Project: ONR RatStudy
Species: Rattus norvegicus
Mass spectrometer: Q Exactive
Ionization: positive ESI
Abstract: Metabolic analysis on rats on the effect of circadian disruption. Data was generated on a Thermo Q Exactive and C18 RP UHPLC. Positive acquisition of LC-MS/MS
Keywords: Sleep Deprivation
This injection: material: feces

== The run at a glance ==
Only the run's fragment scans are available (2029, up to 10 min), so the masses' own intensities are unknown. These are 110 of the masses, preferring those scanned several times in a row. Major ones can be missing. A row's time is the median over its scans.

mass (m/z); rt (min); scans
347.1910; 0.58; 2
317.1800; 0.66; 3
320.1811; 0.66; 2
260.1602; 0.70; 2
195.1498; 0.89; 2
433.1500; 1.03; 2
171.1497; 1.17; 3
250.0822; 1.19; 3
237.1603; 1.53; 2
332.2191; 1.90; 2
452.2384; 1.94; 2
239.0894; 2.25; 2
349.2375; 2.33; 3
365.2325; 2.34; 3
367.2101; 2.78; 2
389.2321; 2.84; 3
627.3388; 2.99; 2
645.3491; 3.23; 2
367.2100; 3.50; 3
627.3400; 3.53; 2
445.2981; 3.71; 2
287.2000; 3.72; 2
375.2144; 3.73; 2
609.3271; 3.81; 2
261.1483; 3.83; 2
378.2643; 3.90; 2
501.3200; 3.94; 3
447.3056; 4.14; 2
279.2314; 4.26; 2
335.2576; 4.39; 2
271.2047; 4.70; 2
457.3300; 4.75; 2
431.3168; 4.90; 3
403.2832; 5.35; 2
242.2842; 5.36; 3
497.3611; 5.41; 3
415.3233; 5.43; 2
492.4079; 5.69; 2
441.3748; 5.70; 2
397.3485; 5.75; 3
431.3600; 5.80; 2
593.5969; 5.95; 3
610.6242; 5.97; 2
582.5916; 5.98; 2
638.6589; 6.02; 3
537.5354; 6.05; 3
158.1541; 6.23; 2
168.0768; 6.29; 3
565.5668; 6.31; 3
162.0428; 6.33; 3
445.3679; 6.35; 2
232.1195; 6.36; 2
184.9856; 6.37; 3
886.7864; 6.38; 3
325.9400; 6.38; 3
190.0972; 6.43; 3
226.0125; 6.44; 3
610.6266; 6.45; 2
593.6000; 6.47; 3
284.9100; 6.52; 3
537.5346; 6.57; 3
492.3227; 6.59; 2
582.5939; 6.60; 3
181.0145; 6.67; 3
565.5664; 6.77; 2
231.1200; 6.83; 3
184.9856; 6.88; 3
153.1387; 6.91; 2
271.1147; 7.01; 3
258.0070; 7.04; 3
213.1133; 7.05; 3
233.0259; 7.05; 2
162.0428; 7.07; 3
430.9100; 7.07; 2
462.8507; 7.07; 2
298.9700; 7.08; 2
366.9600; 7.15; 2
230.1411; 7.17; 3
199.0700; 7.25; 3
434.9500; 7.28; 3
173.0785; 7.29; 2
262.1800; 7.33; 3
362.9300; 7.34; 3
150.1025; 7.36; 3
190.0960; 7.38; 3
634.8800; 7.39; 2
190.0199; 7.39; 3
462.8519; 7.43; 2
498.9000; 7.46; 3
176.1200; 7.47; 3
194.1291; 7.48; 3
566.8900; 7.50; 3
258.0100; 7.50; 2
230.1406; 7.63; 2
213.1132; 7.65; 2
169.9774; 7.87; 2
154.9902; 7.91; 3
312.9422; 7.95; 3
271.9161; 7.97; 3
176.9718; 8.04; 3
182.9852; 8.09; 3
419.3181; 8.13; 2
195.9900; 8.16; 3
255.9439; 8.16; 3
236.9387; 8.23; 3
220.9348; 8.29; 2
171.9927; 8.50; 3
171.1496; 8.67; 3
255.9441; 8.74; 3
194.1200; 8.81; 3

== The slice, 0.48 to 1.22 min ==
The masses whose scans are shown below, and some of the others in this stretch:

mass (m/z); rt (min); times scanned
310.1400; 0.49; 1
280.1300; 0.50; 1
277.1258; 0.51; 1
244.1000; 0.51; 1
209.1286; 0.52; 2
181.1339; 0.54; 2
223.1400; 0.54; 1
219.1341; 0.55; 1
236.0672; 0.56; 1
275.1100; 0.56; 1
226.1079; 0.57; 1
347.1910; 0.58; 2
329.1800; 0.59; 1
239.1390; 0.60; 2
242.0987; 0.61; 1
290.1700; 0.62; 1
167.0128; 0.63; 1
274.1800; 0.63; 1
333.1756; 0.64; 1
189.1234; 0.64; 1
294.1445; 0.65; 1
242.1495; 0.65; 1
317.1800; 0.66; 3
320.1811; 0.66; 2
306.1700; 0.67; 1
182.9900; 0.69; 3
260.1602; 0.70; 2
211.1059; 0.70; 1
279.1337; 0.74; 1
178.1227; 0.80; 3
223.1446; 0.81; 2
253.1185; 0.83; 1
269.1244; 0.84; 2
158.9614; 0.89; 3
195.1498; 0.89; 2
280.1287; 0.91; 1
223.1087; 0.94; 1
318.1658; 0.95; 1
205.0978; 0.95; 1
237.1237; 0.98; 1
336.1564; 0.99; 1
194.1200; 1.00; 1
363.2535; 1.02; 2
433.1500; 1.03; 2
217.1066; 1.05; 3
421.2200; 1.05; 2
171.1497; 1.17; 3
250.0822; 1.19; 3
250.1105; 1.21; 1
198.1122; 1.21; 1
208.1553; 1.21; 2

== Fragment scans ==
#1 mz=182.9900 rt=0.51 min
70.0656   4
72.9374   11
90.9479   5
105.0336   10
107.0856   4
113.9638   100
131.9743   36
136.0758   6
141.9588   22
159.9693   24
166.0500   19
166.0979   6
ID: Reads as inorganic or metal-containing ion.

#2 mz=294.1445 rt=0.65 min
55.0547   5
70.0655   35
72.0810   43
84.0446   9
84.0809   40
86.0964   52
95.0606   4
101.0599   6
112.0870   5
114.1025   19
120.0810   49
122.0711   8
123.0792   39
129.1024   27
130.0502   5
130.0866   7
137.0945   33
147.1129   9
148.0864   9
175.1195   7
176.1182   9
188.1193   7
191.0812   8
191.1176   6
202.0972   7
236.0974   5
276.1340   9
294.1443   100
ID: Precursor loses H2O to 276.1340, C6H10O4 to 148.0864. Candidate ion formulas, none certain: C14H20N3O4+, score 0.89. The first would be C14H19N3O4 as [M+H]+. If C14H20N3O4+: assigned ions: 276.1340 C14H18N3O3+, 202.0972 C11H12N3O+, 191.1176 C11H15N2O+, 191.0812 C10H11N2O2+, 188.1193 C11H14N3+, 176.1182 C10H14N3+, 148.0864 C8H10N3+, 147.1129 C6H15N2O2+, 130.0866 C6H12NO2+, 130.0502 C5H8NO3+, 129.1024 C6H13N2O+, 122.0711 C6H8N3+, 120.0810 C8H10N+, 114.1025 C5H12N3+, 112.0870 C5H10N3+, 101.0599 C5H9O2+, 95.0606 C5H7N2+, 86.0964 C5H12N+, 84.0809 C5H10N+, 84.0446 C4H6NO+, 72.0810 C4H10N+, 70.0655 C4H8N+, 55.0547 C4H7+.

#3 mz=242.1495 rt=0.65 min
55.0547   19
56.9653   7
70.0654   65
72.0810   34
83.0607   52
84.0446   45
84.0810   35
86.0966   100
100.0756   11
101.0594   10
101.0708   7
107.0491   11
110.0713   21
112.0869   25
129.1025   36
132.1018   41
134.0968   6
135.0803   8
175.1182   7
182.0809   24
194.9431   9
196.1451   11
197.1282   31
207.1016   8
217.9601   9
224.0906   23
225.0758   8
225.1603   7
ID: Composition C11H20N3O3+; not identified further. Likely class: Carboxylic acids and derivatives.
Ranked candidates for C11H19N3O3 [M+H]+: CC(C)CC1NC(=O)C(CCC(N)=O)NC1=O, p=14% | something else, p=86%
Peak formulas, by exact mass: 197.1282: C10H17N2O2+ loss of CH3NO | 196.1451: C10H18N3O+ loss of CH2O2 | 182.0809: C9H12NO3+ loss of C2H8N2 | 135.0803: C9H11O+ loss of C2H9N3O2 | 134.0968: C9H12N+ loss of C2H8N2O3 | 132.1018: C6H14NO2+ loss of C5H6N2O | 129.1025: C6H13N2O+ loss of C5H7NO2 | 112.0869: C5H10N3+ loss of C6H10O3 | 110.0713: C5H8N3+ loss of C6H12O3 | 107.0491: C7H7O+ loss of C4H13N3O2 | 101.0708: C4H9N2O+ loss of C7H11NO2 | 101.0594: C5H9O2+ loss of C6H11N3O | 100.0756: C5H10NO+ loss of C6H10N2O2 | 86.0966: C5H12N+ loss of C6H8N2O3 | 84.0810: C5H10N+ loss of C6H10N2O3 | 84.0446: C4H6NO+ loss of C7H14N2O2 | 83.0607: C4H7N2+ loss of C7H13NO3 | 72.0810: C4H10N+ loss of C7H10N2O3 | 70.0654: C4H8N+ loss of C7H12N2O3 | 55.0547: C4H7+ loss of C7H13N3O3

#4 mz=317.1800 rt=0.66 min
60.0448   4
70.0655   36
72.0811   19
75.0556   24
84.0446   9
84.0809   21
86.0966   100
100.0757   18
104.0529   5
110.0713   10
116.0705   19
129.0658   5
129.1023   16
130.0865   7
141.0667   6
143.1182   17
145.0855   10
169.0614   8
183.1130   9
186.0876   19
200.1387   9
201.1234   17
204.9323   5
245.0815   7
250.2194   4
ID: C13H25N4O5+; most likely C13H24N4O5 as [M+H]+. No structure assigned.
Ranked candidates for C13H24N4O5 [M+H]+: Gln-Gly-Ile, CCC(C)C(NC(=O)CNC(=O)C(N)CCC(N)=O)C(=O)O, p=9% | Gln-Gly-Leu, CC(C)CC(NC(=O)CNC(=O)C(N)CCC(N)=O)C(=O)O, p=5% | something else, p=86%
Peak formulas, by exact mass: 201.1234: C9H17N2O3+ loss of C4H8N2O2 | 200.1387: C9H18N3O2+ loss of C4H7NO3 | 186.0876: C7H12N3O3+ loss of C6H13NO2 | 183.1130: C9H15N2O2+ loss of C4H10N2O3 | 169.0614: C7H9N2O3+ loss of C6H16N2O2 | 145.0855: C7H13O3+ loss of C6H12N4O2 | 143.1182: C7H15N2O+ loss of C6H10N2O4 | 141.0667: C6H9N2O2+ loss of C7H16N2O3 | 130.0865: C6H12NO2+ loss of C7H13N3O3 | 129.1023: C6H13N2O+ loss of C7H12N2O4 | 129.0658: C5H9N2O2+ loss of C8H16N2O3 | 116.0705: C5H10NO2+ | 110.0713: C5H8N3+ | 100.0757: C5H10NO+ | 86.0966: C5H12N+ | 84.0809: C5H10N+ | 84.0446: C4H6NO+ | 75.0556: C2H7N2O+ | 72.0811: C4H10N+ | 70.0655: C4H8N+ | 60.0448: C2H6NO+

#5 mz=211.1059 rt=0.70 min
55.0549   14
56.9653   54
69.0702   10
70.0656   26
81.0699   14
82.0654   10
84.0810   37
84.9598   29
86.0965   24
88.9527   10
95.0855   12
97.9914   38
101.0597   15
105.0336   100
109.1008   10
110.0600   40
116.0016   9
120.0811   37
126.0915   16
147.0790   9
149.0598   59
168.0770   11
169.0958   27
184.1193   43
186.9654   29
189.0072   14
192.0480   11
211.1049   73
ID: Ion formula probably C10H15N2O3+. The call may need more than this one scan.
Peak formulas, by exact mass: 168.0770: C9H12O3+• | 149.0598: C9H9O2+ loss of CH6N2O | 126.0915: C7H12NO+ loss of C3H3NO2 | 120.0811: C8H10N+ loss of C2H5NO3 | 110.0600: C6H8NO+ loss of C4H7NO2 | 109.1008: C8H13+ loss of C2H2N2O3 | 105.0336: C7H5O+ loss of C3H10N2O2 | 101.0597: C5H9O2+ loss of C5H6N2O | 95.0855: C7H11+ loss of C3H4N2O3 | 86.0965: C5H12N+ loss of C5H3NO3 | 84.0810: C5H10N+ loss of C5H5NO3 | 82.0654: C5H8N+ loss of C5H7NO3 | 81.0699: C6H9+ loss of C4H6N2O3 | 70.0656: C4H8N+ loss of C6H7NO3 | 69.0702: C5H9+ loss of C5H6N2O3 | 55.0549: C4H7+ loss of C6H8N2O3

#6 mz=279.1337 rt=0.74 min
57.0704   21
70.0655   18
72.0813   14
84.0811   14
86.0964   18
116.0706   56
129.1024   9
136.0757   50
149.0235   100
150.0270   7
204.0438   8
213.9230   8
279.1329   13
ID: C14H19N2O4+; most likely C14H18N2O4 as [M+H]+. No structure assigned. Likely class: Carboxylic acids and derivatives.
Peak formulas, by exact mass: 279.1329: precursor | 149.0235: C8H5O3+ loss of C6H14N2O | 136.0757: C8H10NO+ loss of C6H9NO3 | 129.1024: C6H13N2O+ loss of C8H6O3 | 116.0706: C5H10NO2+ loss of C9H9NO2 | 86.0964: C5H12N+ loss of C9H7NO4 | 84.0811: C5H10N+ loss of C9H9NO4 | 72.0813: C4H10N+ | 70.0655: C4H8N+ | 57.0704: C4H9+

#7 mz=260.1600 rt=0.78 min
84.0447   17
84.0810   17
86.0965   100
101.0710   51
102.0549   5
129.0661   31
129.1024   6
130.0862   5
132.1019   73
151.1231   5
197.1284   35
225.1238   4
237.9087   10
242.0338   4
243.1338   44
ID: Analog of gamma-Glutamylleucine (CC(C)CC(N=C(O)CCC(N)C(=O)O)C(=O)O); mass difference -0.9840, +HN -O. That gives C11H21N3O4 ([M+H]+). Treat the relationship as a lead only.
Peak formulas, by exact mass: 243.1338: C11H19N2O4+ loss of NH3 | 197.1284: C10H17N2O2+ loss of CH5NO2 | 151.1231: C9H15N2+ loss of C2H7NO4 | 132.1019: C6H14NO2+ loss of C5H8N2O2 | 129.0661: C5H9N2O2+ loss of C6H13NO2 | 102.0549: C4H8NO2+ loss of C7H14N2O2 | 101.0710: C4H9N2O+ loss of C7H13NO3 | 86.0965: C5H12N+ loss of C6H10N2O4 | 84.0447: C4H6NO+ loss of C7H16N2O3

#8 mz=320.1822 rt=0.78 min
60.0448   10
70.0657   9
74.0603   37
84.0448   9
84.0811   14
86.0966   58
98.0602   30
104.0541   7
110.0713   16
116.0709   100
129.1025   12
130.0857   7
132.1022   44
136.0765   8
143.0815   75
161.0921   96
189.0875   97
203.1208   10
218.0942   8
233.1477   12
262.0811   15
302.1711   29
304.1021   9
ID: C13H26N3O6+; most likely C13H25N3O6 as [M+H]+. No structure assigned. Likely class: Carboxylic acids and derivatives.
Ranked candidates for C13H25N3O6 [M+H]+: Ser-Thr-Ile, CCC(C)C(NC(=O)C(NC(=O)C(N)CO)C(C)O)C(=O)O, p=10% | Ser-Thr-Leu, CC(C)CC(NC(=O)C(NC(=O)C(N)CO)C(C)O)C(=O)O, p=10% | something else, p=80%
Peak formulas, by exact mass: 302.1711: C13H24N3O5+ loss of H2O | 218.0942: C11H12N3O2+ | 189.0875: C7H13N2O4+ loss of C6H13NO2 | 161.0921: C6H13N2O3+ loss of C7H13NO3 | 143.0815: C6H11N2O2+ loss of C7H15NO4 | 136.0765: C8H10NO+ | 132.1022: C6H14NO2+ loss of C7H12N2O4 | 130.0857: C6H12NO2+ loss of C7H14N2O4 | 129.1025: C6H13N2O+ loss of C7H13NO5 | 116.0709: C5H10NO2+ | 110.0713: C5H8N3+ | 98.0602: C5H8NO+ | 86.0966: C5H12N+ | 84.0811: C5H10N+ | 84.0448: C4H6NO+ | 74.0603: C3H8NO+ | 70.0657: C4H8N+ | 60.0448: C2H6NO+

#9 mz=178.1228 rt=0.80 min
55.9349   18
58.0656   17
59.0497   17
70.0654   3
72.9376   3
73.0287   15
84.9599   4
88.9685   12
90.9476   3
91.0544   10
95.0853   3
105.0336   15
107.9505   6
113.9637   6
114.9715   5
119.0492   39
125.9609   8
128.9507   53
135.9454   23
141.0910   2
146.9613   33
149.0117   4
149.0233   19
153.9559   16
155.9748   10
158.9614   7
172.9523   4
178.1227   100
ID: Composition C11H16NO+; not identified further. Some main peaks are unassigned, so the spectrum may be mixed.

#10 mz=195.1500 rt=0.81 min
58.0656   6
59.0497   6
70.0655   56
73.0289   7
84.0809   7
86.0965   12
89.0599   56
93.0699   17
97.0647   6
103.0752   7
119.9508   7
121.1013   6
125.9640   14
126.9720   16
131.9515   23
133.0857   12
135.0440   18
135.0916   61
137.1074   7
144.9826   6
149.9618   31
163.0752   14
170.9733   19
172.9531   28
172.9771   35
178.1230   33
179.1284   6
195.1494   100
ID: Composition C11H19N2O+; not identified further. This scan alone may not settle the call.

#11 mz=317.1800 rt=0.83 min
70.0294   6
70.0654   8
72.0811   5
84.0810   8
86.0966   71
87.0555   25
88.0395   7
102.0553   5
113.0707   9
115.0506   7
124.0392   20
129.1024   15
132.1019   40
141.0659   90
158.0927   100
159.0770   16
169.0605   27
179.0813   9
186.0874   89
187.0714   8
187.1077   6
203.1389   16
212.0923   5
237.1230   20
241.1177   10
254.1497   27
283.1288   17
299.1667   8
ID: C13H25N4O5+; most likely C13H24N4O5 as [M+H]+. No structure assigned.
Ranked candidates for C13H24N4O5 [M+H]+: Ala-Asn-Leu, CC(C)CC(NC(=O)C(CC(N)=O)NC(=O)C(C)N)C(=O)O, p=14% | Ala-Asn-Ile, CCC(C)C(NC(=O)C(CC(N)=O)NC(=O)C(C)N)C(=O)O, p=7% | something else, p=79%
Peak formulas, by exact mass: 254.1497: C12H20N3O3+ loss of CH5NO2 | 241.1177: C11H17N2O4+ loss of C2H8N2O | 237.1230: C12H17N2O3+ | 212.0923: C10H14NO4+ loss of C3H11N3O | 203.1389: C9H19N2O3+ loss of C4H6N2O2 | 187.1077: C8H15N2O3+ loss of C5H10N2O2 | 187.0714: C7H11N2O4+ loss of C6H14N2O | 186.0874: C7H12N3O3+ loss of C6H13NO2 | 169.0605: C7H9N2O3+ loss of C6H16N2O2 | 159.0770: C6H11N2O3+ loss of C7H14N2O2 | 158.0927: C6H12N3O2+ loss of C7H13NO3 | 141.0659: C6H9N2O2+ loss of C7H16N2O3 | 132.1019: C6H14NO2+ loss of C7H11N3O3 | 129.1024: C6H13N2O+ loss of C7H12N2O4 | 124.0392: C6H6NO2+ loss of C7H19N3O3 | 115.0506: C4H7N2O2+ | 113.0707: C5H9N2O+ | 102.0553: C4H8NO2+ | 88.0395: C3H6NO2+ | 87.0555: C3H7N2O+ | 86.0966: C5H12N+ | 84.0810: C5H10N+ | 72.0811: C4H10N+ | 70.0654: C4H8N+ | 70.0294: C3H4NO+

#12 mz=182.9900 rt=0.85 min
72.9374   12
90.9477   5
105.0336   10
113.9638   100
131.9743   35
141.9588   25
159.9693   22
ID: Reads as inorganic or metal-containing ion.

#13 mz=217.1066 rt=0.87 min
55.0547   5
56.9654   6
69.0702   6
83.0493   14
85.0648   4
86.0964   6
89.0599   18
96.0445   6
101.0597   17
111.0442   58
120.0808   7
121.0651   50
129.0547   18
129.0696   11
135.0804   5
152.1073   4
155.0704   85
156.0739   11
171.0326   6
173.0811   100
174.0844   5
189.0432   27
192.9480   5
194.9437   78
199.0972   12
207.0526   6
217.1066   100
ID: Tentatively Lactone G (AA-DEG), O=C1CCCCC(=O)OCCOCCO1 or a related isomer (C10H16O5, [M+H]+).
Ranked candidates for C10H16O5 [M+H]+: Lactone G (AA-DEG), O=C1CCCCC(=O)OCCOCCO1, p=37% | something else, p=63%
Peak formulas, by exact mass: 217.1066: precursor | 199.0972: C10H15O4+ loss of H2O | 173.0811: C8H13O4+ loss of C2H4O | 155.0704: C8H11O3+ loss of C2H6O2 | 135.0804: C9H11O+ | 129.0547: C6H9O3+ loss of C4H8O2 | 121.0651: C8H9O+ | 111.0442: C6H7O2+ loss of C4H10O3 | 101.0597: C5H9O2+ loss of C5H8O3 | 89.0599: C4H9O2+ loss of C6H8O3 | 85.0648: C5H9O+ loss of C5H8O4 | 83.0493: C5H7O+ loss of C5H10O4 | 69.0702: C5H9+ loss of C5H8O5 | 55.0547: C4H7+ loss of C6H10O5

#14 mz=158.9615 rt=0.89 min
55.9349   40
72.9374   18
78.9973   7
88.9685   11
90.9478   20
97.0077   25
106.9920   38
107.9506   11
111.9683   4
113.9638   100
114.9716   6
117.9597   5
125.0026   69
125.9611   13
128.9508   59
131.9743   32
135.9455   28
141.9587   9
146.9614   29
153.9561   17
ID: Reads as salt cluster ion.

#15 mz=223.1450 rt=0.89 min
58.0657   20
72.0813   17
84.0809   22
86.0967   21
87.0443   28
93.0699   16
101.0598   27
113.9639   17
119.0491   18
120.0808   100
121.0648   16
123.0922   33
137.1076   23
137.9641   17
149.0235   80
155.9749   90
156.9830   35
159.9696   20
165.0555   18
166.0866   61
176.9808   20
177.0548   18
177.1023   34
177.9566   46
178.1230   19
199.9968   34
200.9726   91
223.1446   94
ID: Ion formula probably C12H19N2O2+. This scan alone may not settle the call.

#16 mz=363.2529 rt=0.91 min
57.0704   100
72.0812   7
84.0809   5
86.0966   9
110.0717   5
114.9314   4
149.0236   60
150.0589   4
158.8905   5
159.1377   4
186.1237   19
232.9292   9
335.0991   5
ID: C22H35O4+; most likely C22H34O4 as [M+H]+. No structure assigned. Likely class: Benzene and substituted derivatives.
Ranked candidates for C22H34O4 [M+H]+: Diisoheptyl phthalate, CC(C)CCCCOC(=O)c1ccccc1C(=O)OCCCCC(C)C, p=18% | Diheptyl phthalate, CCCCCCCOC(=O)c1ccccc1C(=O)OCCCCCCC, p=15% | something else, p=67%
Peak formulas, by exact mass: 159.1377: C9H19O2+ | 149.0236: C8H5O3+ | 57.0704: C4H9+

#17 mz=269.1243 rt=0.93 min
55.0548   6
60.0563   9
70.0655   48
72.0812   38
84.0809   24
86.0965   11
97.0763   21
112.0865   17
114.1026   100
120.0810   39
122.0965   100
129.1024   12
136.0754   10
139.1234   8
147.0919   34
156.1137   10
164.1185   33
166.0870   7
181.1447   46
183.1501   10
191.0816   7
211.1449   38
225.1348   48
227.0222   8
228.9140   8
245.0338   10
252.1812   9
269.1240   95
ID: Precursor loses CO2 to 225.1348. By mass alone: 139.1234 C8H15N2+, 122.0965 C8H12N+, 120.0810 C8H10N+, 97.0763 C5H9N2+, 86.0965 C5H12N+, 84.0809 C5H10N+, 72.0812 C4H10N+, 70.0655 C4H8N+, 55.0548 C4H7+. Often a marker: 120.0810 (phenylalanine immonium), 84.0809 (lysine or pipecolate immonium), 70.0655 (proline immonium); isomers are possible. Candidate ion formulas, none certain: C11H17N4O4+, score 0.37.

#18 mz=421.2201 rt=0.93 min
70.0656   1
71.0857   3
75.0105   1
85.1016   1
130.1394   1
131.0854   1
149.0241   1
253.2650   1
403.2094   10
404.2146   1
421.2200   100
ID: Ion formula probably C21H34NaO7+.
Peak formulas, by exact mass: 421.2200: precursor | 403.2094: C21H32NaO6+ loss of H2O | 149.0241: C8H5O3+ | 131.0854: C10H11+ | 85.1016: C6H13+ | 71.0857: C5H11+

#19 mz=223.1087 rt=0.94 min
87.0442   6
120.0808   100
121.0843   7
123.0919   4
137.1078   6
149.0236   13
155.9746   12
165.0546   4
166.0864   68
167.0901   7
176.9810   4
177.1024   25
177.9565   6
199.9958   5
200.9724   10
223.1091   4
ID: C11H15N2O3+; most likely C11H14N2O3 as [M+H]+. No structure assigned.
Ranked candidates for C11H14N2O3 [M+H]+: Glycyl-phenylalanine, NCC(=O)NC(Cc1ccccc1)C(=O)O, p=11% | something else, p=89%
Peak formulas, by exact mass: 223.1091: precursor | 177.1024: C10H13N2O+ loss of CH2O2 | 166.0864: C9H12NO2+ loss of C2H3NO | 165.0546: C9H9O3+ loss of C2H6N2 | 149.0236: C8H5O3+ loss of C3H10N2 | 137.1078: C8H13N2+ loss of C3H2O3 | 123.0919: C7H11N2+ loss of C4H4O3 | 120.0808: C8H10N+ loss of C3H5NO3 | 87.0442: C4H7O2+ loss of C7H8N2O

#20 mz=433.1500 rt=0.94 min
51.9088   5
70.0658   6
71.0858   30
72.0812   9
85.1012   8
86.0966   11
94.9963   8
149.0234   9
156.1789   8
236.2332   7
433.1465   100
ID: By mass alone: 86.0966 C5H12N+, 85.1012 C6H13+, 72.0812 C4H10N+, 71.0858 C5H11+, 70.0658 C4H8N+. Often a marker: 86.0966 (leucine or isoleucine immonium), 70.0658 (proline immonium); isomers are possible.

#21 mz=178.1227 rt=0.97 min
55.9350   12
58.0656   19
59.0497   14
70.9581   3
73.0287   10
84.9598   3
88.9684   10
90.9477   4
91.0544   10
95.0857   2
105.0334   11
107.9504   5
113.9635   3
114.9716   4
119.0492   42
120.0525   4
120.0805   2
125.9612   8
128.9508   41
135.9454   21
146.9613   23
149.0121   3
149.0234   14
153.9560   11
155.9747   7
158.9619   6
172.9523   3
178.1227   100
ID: Tentatively trimethyl(phenacyl)azanium, C[N+](C)(C)CC(=O)c1ccccc1 or a related isomer (C11H16NO, [M]+).

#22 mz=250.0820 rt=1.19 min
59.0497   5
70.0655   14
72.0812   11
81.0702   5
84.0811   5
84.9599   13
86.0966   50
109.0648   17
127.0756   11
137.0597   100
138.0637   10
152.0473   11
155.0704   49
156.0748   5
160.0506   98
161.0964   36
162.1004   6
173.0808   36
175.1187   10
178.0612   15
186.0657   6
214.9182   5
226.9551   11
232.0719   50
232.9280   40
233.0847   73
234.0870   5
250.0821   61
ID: Composition C11H12N3O4+; not identified further.
Peak formulas, by exact mass: 250.0821: precursor | 232.0719: C11H10N3O3+ loss of H2O | 186.0657: C10H8N3O+ loss of CH2O2 + H2O | 178.0612: C8H8N3O2+ loss of C3H4O2 | 160.0506: C8H6N3O+ loss of C3H6O3 | 155.0704: C8H11O3+ loss of C3HN3O | 152.0473: C8H8O3+• | 137.0597: C8H9O2+ loss of C3H3N3O2 | 109.0648: C7H9O+ loss of C4H3N3O3 | 81.0702: C6H9+ loss of C5H3N3O4 | 70.0655: C4H8N+ loss of C7H4N2O4 | 59.0497: C3H7O+ loss of C8H5N3O3

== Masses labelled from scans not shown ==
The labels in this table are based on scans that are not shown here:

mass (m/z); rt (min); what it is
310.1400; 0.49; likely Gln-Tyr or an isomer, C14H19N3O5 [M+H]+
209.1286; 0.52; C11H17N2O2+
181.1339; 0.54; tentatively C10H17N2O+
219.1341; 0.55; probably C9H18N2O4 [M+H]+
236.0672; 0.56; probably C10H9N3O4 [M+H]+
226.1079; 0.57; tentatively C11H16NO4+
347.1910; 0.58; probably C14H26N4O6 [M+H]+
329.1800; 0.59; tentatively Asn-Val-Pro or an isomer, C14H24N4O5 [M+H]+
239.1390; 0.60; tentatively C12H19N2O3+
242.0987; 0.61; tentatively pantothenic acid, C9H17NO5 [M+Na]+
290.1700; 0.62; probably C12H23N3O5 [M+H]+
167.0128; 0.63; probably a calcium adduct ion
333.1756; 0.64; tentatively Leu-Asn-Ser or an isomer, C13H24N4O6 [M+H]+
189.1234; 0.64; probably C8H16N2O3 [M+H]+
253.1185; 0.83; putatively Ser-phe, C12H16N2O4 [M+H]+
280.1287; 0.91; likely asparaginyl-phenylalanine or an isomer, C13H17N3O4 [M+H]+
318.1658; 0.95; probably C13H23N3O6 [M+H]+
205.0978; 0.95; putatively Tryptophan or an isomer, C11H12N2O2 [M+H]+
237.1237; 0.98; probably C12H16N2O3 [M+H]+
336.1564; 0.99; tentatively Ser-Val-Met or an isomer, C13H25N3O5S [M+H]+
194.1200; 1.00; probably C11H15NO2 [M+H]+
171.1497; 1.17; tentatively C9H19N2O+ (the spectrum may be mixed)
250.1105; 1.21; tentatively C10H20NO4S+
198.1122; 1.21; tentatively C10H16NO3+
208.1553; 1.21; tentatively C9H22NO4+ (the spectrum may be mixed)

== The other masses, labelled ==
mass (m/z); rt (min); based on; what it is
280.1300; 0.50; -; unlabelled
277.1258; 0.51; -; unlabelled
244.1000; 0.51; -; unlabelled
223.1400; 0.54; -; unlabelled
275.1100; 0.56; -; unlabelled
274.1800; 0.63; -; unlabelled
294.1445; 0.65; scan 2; unlabelled
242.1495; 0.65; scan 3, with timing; probably [M+H-H2O]+ of the molecule that gives 260.1602 (C11H21N3O4)
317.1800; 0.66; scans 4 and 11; probably C13H24N4O5 [M+H]+
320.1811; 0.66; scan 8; probably C13H25N3O6 [M+H]+
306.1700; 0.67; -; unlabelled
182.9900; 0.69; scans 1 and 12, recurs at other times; probably an inorganic or metal-containing ion (perhaps background, or a peak's tail)
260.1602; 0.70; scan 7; probably C11H21N3O4 [M+H]+
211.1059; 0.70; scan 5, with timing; tentatively C10H15N2O3+, though it may just be [M+Na]+ of the molecule that gives 189.1234 (C8H16N2O3)
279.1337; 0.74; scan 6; probably C14H18N2O4 [M+H]+
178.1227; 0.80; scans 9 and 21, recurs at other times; tentatively trimethyl(phenacyl)azanium or an isomer, C11H16NO [M]+ (perhaps background, or a peak's tail)
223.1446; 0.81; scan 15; tentatively C12H19N2O2+
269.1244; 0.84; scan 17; unlabelled
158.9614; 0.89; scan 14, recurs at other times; probably a salt cluster ion (perhaps background, or a peak's tail)
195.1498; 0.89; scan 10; probably C11H19N2O+
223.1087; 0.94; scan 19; probably C11H14N2O3 [M+H]+
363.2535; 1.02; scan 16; probably C22H34O4 [M+H]+
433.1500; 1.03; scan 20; unlabelled
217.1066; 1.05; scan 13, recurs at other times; tentatively Lactone G (AA-DEG) or an isomer, C10H16O5 [M+H]+, usually a lab contaminant (perhaps background, or a peak's tail)
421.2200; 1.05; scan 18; tentatively C21H34NaO7+
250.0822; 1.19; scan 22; C11H12N3O4+

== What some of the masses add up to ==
- At 0.70 min, 2 masses probably come from one molecule, C11H21N3O4: 260.1602 [M+H]+ and 242.1495 [M+H-H2O]+.